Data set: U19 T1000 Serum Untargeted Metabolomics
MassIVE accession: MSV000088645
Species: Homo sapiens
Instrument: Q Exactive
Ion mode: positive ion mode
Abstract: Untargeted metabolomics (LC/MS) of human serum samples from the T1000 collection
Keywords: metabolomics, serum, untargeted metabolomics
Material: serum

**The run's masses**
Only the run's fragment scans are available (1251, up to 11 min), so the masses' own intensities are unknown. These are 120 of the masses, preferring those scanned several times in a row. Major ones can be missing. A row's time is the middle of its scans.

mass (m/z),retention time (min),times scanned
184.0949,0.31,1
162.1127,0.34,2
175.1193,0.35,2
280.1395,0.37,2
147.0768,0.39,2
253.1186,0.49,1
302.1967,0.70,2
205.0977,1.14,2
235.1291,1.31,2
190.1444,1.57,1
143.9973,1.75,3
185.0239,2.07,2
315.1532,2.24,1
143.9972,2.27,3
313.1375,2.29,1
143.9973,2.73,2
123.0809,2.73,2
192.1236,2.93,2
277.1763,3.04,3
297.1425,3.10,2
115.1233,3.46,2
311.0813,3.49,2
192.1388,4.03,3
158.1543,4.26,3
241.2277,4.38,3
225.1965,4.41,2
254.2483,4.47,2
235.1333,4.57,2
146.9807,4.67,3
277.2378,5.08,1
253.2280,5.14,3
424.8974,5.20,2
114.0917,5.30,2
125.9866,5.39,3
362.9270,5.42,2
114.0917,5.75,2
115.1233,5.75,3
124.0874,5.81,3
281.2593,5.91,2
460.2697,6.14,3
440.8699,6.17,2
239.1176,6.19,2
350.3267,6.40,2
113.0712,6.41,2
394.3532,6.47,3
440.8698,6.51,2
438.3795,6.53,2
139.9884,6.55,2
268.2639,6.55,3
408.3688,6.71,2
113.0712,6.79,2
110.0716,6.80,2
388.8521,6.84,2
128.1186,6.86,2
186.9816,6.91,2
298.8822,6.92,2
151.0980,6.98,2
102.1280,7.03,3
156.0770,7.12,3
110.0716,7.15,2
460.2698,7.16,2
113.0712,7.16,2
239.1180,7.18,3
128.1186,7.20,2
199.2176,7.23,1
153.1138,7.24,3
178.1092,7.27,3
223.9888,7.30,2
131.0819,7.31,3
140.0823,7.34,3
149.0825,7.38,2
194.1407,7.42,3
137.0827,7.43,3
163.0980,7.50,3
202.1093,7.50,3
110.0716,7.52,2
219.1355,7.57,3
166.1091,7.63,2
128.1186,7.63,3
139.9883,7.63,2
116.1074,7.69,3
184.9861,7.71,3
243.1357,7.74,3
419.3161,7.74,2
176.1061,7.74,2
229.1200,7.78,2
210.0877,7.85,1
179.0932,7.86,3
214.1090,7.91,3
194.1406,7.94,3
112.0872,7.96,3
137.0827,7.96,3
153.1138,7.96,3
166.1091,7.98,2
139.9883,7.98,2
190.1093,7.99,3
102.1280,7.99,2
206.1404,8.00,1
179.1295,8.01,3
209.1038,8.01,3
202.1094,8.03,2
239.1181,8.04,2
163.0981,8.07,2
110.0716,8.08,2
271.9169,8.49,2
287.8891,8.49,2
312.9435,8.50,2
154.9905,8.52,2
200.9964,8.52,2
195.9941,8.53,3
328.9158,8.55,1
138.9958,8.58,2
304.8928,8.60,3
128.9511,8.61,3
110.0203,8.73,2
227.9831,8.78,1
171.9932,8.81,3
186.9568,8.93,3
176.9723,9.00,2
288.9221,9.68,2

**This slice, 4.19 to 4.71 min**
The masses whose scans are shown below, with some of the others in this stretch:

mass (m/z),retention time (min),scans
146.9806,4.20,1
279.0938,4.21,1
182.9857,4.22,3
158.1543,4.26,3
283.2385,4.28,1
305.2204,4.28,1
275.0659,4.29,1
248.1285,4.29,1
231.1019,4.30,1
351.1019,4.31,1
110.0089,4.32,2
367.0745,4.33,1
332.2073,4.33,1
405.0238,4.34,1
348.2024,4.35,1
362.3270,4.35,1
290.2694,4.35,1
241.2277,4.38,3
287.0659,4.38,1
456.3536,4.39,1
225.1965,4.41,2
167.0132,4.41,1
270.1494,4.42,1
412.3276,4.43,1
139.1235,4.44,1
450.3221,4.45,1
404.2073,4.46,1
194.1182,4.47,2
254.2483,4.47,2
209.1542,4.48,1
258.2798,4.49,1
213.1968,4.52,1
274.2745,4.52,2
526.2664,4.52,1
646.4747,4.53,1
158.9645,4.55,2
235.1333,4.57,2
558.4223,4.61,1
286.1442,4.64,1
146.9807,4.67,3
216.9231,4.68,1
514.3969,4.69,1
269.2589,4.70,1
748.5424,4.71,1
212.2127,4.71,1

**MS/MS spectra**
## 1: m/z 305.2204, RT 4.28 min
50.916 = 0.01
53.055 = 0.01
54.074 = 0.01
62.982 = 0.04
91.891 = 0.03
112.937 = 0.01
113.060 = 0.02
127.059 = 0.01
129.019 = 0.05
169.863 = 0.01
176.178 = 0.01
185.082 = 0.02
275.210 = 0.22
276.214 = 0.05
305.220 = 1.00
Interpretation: C16H30N2NaO2+; most likely C16H30N2O2 as [M+Na]+. No structure assigned. This ion alone may not settle the call.
Peak assignments: 305.220: C16H30N2NaO2+ precursor; 275.210: C15H28N2NaO+ loss of CH2O; 113.060: C6H9O2+

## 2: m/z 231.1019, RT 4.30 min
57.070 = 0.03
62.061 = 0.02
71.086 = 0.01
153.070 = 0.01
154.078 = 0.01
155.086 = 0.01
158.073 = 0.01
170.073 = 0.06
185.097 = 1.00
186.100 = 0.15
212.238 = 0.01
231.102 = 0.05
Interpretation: Ion formula C14H15O3+; adduct and structure open. Likely class: Naphthalenes.
Peak assignments: 231.102: C14H15O3+ precursor; 185.097: C13H13O+ loss of CH2O2

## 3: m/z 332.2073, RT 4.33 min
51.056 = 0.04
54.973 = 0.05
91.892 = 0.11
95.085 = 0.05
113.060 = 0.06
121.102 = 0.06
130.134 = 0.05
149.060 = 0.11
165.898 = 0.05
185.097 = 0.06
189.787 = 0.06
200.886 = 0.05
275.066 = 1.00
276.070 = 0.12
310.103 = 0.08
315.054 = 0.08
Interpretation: Fragments with one fitting formula: 130.134 C6H16N3+, 121.102 C9H13+, 113.060 C6H9O2+, 95.085 C7H11+. Formula: undetermined. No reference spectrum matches.

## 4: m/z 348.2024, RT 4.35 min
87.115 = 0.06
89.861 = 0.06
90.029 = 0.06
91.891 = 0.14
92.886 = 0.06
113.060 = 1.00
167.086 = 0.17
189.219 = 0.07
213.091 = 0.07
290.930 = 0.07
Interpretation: [M+NH4]+ of C16H26O7; best candidate, uncertain: Tetraethylene glycol dimethacrylate, C=C(C)C(=O)OCCOCCOCCOCCOC(=O)C(=C)C.
Peak assignments: 167.086: C13H11+; 113.060: C6H9O2+
Possible structures for C16H26O7 [M+NH4]+ (probability): Tetraethylene glycol dimethacrylate, C=C(C)C(=O)OCCOCCOCCOCCOC(=O)C(=C)C 70%; other 30%

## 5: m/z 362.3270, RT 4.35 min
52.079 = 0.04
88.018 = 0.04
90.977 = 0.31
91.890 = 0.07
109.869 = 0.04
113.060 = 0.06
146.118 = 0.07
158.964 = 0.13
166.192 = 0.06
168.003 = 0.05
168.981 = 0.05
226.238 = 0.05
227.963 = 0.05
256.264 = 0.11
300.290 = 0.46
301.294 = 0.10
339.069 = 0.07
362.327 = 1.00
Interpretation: Ion formula probably C20H44NO4+.

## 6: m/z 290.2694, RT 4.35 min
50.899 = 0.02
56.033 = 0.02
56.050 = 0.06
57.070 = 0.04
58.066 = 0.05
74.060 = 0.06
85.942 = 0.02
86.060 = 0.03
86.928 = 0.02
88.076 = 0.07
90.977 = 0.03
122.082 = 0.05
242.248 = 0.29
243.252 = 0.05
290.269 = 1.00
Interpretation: C16H36NO3+; most likely C16H35NO3 as [M+H]+. No structure assigned. Likely class: Organonitrogen compounds.
Peak assignments: 290.269: C16H36NO3+ precursor; 242.248: C15H32NO+ loss of CH4O2; 122.082: C4H12NO3+; 88.076: C4H10NO+; 86.060: C4H8NO+; 74.060: C3H8NO+; 58.066: C3H8N+; 57.070: C4H9+; 56.050: C3H6N+
Possible structures for C16H35NO3 [M+H]+ (probability): N,N-bis(2-hydroxyethyl)dodecan-1-amine oxide, CCCCCCCCCCCC[N+]([O-])(CCO)CCO 49%; other 51%

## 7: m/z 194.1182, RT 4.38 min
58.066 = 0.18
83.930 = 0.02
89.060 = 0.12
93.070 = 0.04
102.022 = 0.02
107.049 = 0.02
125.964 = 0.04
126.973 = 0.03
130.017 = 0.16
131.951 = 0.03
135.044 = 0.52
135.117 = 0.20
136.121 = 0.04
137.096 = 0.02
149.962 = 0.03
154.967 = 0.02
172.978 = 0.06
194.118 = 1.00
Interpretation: Ion formula probably C11H16NO2+.
Peak assignments: 194.118: C11H16NO2+ precursor; 135.117: C10H15+ loss of CHNO2; 135.044: C8H7O2+ loss of C3H9N; 107.049: C7H7O+ loss of C4H9NO; 93.070: C7H9+; 58.066: C3H8N+
Possible structures (probability): (3-carboxyphenyl)methyl-trimethylazanium, C[N+](C)(C)Cc1cccc(C(=O)O)c1 as [M]+ 34%; (4-carboxyphenyl)methyl-trimethylazanium, C[N+](C)(C)Cc1ccc(C(=O)O)cc1 as [M]+ 12%; 1,3-Benzodioxolylbutanamine, CCC(N)Cc1ccc2c(c1)OCO2 as [M+H]+ 5%; other 49%

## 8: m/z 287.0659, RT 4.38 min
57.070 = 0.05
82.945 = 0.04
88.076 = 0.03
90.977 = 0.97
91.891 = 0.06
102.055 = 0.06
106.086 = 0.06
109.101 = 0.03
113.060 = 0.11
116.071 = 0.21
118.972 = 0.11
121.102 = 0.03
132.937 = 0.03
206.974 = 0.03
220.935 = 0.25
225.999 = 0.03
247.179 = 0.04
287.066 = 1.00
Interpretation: Fragments with one fitting formula: 116.071 C5H10NO2+, 113.060 C6H9O2+, 106.086 C4H12NO2+, 102.055 C4H8NO2+. Formula: undetermined. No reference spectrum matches.

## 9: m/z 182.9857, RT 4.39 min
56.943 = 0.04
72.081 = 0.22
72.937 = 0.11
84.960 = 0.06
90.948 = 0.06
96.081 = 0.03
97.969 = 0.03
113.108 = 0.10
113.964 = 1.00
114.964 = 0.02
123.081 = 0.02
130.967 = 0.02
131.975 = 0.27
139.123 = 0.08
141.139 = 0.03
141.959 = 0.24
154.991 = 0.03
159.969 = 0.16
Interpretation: Reads as inorganic or metal-containing ion.

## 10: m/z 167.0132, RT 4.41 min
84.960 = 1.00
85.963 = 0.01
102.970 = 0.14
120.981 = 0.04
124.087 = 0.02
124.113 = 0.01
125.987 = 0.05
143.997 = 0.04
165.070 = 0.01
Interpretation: Reads as inorganic or metal-containing ion.

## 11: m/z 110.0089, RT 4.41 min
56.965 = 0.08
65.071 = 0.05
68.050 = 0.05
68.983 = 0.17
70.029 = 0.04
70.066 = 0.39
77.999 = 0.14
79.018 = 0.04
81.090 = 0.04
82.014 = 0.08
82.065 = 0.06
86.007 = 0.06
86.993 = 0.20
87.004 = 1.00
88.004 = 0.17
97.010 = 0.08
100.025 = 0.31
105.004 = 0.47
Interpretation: Reads as magnesium adduct ion (MgC3H4NO2+).

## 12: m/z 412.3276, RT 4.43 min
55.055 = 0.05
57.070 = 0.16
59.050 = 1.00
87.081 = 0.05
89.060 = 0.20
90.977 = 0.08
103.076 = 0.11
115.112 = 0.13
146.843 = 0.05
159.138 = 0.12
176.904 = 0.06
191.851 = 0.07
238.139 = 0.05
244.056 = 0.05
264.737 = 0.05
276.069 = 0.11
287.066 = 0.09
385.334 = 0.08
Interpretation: C20H46NO7+; most likely C20H42O7 as [M+NH4]+. No structure assigned. A better scan would help confirm this.
Peak assignments: 159.138: C9H19O2+; 115.112: C7H15O+; 103.076: C5H11O2+; 89.060: C4H9O2+; 87.081: C5H11O+; 59.050: C3H7O+; 57.070: C4H9+; 55.055: C4H7+

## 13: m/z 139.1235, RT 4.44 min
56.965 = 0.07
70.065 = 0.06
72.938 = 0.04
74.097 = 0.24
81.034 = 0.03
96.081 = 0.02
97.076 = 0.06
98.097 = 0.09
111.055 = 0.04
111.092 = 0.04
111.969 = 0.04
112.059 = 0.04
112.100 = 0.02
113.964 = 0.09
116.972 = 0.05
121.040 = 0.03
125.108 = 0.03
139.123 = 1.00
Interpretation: Ion formula probably C8H15N2+. A better scan would help confirm this.
Peak assignments: 139.123: C8H15N2+ precursor; 125.108: C7H13N2+ loss of CH2; 111.092: C6H11N2+ loss of C2H4; 98.097: C6H12N+ loss of C2H3N; 97.076: C5H9N2+ loss of C3H6; 96.081: C6H10N+ loss of C2H5N; 74.097: C4H12N+ loss of C4H3N; 70.065: C4H8N+ loss of C4H7N

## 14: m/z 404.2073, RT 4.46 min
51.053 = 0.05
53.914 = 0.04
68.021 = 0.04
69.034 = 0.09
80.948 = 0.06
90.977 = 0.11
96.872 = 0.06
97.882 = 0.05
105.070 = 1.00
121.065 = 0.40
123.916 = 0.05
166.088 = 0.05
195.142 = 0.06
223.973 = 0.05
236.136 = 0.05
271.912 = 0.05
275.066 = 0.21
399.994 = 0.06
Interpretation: Ion formula probably C22H30NO6+. This ion alone may not settle the call.
Peak assignments: 166.088: C9H12NO2+; 121.065: C8H9O+; 105.070: C8H9+; 69.034: C4H5O+

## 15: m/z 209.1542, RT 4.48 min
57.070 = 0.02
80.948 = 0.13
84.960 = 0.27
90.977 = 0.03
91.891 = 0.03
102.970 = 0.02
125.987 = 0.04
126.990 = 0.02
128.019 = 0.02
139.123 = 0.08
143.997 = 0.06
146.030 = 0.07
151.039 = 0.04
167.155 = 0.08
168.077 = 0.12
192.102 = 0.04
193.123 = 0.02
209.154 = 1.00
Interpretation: Ion formula probably C13H21O2+. This ion alone may not settle the call.

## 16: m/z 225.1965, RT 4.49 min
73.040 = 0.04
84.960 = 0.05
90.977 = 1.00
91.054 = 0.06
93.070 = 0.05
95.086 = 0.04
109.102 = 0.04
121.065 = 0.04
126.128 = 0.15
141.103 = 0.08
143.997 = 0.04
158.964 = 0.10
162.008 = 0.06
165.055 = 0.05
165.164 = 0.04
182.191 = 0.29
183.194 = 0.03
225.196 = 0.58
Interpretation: Ion formula C13H25N2O+; adduct and structure open. A better scan would help confirm this.

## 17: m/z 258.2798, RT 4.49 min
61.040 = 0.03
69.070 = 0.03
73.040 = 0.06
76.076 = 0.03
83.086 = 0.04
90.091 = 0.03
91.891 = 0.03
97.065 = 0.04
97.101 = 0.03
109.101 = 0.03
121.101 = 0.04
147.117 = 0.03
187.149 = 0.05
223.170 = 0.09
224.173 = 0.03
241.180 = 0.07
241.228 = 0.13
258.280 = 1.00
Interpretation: Ion formula probably C16H36NO+. A better scan would help confirm this.

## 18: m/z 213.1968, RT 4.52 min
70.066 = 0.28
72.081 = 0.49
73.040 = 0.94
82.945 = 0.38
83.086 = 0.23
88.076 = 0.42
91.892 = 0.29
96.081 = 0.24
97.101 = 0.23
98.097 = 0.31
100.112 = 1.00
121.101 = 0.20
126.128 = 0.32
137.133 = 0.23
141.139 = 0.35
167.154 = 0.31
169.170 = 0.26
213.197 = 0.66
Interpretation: Losses from the precursor: C2H6O to 167.154. Tentative formulas, best first: C12H25N2O+ 0.77. The first would be C12H24N2O as [M+H]+. Assuming C12H25N2O+: assigned ions: 169.170 C10H21N2+, 167.154 C10H19N2+, 141.139 C8H17N2+, 137.133 C10H17+, 126.128 C8H16N+, 121.101 C9H13+, 100.112 C6H14N+, 98.097 C6H12N+, 97.101 C7H13+, 96.081 C6H10N+, 88.076 C4H10NO+, 83.086 C6H11+, 73.040 C2H5N2O+, 72.081 C4H10N+, 70.066 C4H8N+. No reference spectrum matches.

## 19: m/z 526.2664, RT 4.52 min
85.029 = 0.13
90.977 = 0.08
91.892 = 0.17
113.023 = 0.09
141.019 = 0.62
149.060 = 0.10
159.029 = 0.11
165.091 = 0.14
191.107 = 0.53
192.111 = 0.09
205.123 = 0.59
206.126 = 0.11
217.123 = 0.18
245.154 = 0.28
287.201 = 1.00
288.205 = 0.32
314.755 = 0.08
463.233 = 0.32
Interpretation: C26H40NO10+; most likely C26H36O10 as [M+NH4]+. No structure assigned. Likely class: Prenol lipids.
Peak assignments: 463.233: C25H35O8+ loss of CH5NO2; 287.201: C19H27O2+; 245.154: C16H21O2+; 217.123: C14H17O2+; 205.123: C13H17O2+; 191.107: C12H15O2+; 165.091: C10H13O2+; 159.029: C6H7O5+; 149.060: C9H9O2+; 141.019: C6H5O4+; 113.023: C5H5O3+; 85.029: C4H5O2+

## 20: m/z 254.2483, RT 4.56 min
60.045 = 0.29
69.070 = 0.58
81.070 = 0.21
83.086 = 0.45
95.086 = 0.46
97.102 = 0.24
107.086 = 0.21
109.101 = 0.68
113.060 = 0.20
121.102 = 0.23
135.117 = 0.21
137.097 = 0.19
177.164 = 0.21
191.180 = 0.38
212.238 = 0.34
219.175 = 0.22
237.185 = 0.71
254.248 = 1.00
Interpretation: Ion formula C16H32NO+; adduct and structure open.
Peak assignments: 254.248: C16H32NO+ precursor; 212.238: C14H30N+ loss of C2H2O; 191.180: C14H23+; 177.164: C13H21+; 137.097: C9H13O+; 135.117: C10H15+; 121.102: C9H13+; 109.101: C8H13+; 107.086: C8H11+; 97.102: C7H13+; 95.086: C7H11+; 83.086: C6H11+; 81.070: C6H9+; 69.070: C5H9+; 60.045: C2H6NO+

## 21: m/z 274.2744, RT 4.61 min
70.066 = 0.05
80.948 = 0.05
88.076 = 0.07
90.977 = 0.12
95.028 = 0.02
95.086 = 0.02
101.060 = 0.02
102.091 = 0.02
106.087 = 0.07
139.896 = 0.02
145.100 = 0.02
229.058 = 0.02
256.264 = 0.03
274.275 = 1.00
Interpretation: Ion formula C16H36NO2+; adduct and structure open. Likely class: Fatty Acyls.
Peak assignments: 274.275: C16H36NO2+ precursor; 256.264: C16H34NO+ loss of H2O; 101.060: C5H9O2+; 95.086: C7H11+

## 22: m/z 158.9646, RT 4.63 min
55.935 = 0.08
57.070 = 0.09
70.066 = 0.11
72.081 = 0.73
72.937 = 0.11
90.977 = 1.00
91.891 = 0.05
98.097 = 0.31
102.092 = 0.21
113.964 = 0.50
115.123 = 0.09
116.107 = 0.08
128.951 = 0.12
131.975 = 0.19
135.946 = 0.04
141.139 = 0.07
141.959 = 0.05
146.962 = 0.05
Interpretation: Reads as salt cluster ion. A better scan would help confirm this.

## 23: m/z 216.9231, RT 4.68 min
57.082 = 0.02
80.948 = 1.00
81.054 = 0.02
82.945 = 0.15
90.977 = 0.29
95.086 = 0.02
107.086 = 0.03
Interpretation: Reads as salt cluster ion (C2O2ClF3Na3+).

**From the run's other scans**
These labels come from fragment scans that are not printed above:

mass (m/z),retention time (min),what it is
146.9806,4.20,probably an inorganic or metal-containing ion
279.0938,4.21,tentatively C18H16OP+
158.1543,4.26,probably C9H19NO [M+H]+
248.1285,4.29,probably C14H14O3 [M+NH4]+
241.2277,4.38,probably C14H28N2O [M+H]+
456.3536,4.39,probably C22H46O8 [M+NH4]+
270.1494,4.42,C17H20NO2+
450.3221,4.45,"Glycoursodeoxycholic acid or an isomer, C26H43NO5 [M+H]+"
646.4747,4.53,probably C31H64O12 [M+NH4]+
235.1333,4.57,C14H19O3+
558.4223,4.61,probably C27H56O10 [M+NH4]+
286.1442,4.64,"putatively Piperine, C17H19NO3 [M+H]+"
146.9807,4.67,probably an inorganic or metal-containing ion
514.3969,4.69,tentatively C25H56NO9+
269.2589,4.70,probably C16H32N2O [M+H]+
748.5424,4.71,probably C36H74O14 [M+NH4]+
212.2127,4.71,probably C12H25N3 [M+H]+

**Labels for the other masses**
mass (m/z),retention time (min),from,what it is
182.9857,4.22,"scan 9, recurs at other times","probably an inorganic or metal-containing ion (perhaps background, or a peak's tail)"
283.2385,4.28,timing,probably [M+H]+ of the molecule that gives 305.2204 (C16H30N2O2)
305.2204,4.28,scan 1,probably C16H30N2O2 [M+Na]+
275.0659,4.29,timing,probably [M+2Na-H]+ of the molecule that gives 248.1285 (C14H14O3)
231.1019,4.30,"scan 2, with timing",probably [M+H]+ of the molecule that gives 248.1285 (C14H14O3)
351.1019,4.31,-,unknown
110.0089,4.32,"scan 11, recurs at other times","probably a magnesium adduct ion (perhaps background, or a peak's tail)"
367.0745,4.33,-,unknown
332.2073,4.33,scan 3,unknown
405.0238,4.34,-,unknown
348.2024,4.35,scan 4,"tentatively Tetraethylene glycol dimethacrylate, C16H26O7 [M+NH4]+, usually a lab contaminant"
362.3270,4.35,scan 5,tentatively C20H44NO4+
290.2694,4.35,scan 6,probably C16H35NO3 [M+H]+
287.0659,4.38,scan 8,unknown
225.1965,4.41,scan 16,probably C13H25N2O+
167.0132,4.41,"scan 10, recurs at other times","probably an inorganic or metal-containing ion (perhaps background, or a peak's tail)"
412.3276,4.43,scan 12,probably C20H42O7 [M+NH4]+
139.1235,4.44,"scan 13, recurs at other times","tentatively C8H15N2+ (perhaps background, or a peak's tail)"
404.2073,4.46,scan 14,tentatively C22H30NO6+
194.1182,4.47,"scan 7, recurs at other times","tentatively C11H16NO2+ (perhaps background, or a peak's tail)"
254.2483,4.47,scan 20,C16H32NO+
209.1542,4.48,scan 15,tentatively C13H21O2+
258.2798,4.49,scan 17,tentatively C16H36NO+
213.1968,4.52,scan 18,unknown
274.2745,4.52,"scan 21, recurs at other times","C16H36NO2+ (perhaps background, or a peak's tail)"
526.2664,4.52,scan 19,probably C26H36O10 [M+NH4]+
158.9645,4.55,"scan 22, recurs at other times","probably a salt cluster ion (perhaps background, or a peak's tail)"
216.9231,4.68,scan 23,probably a salt cluster ion

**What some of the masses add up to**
- At 4.28 min, 2 masses probably come from one molecule, C16H30N2O2: 305.2204 [M+Na]+ and 283.2385 [M+H]+.
- At 4.29 min, 3 masses probably come from one molecule, C14H14O3: 248.1285 [M+NH4]+, 231.1019 [M+H]+ and 275.0659 [M+2Na-H]+.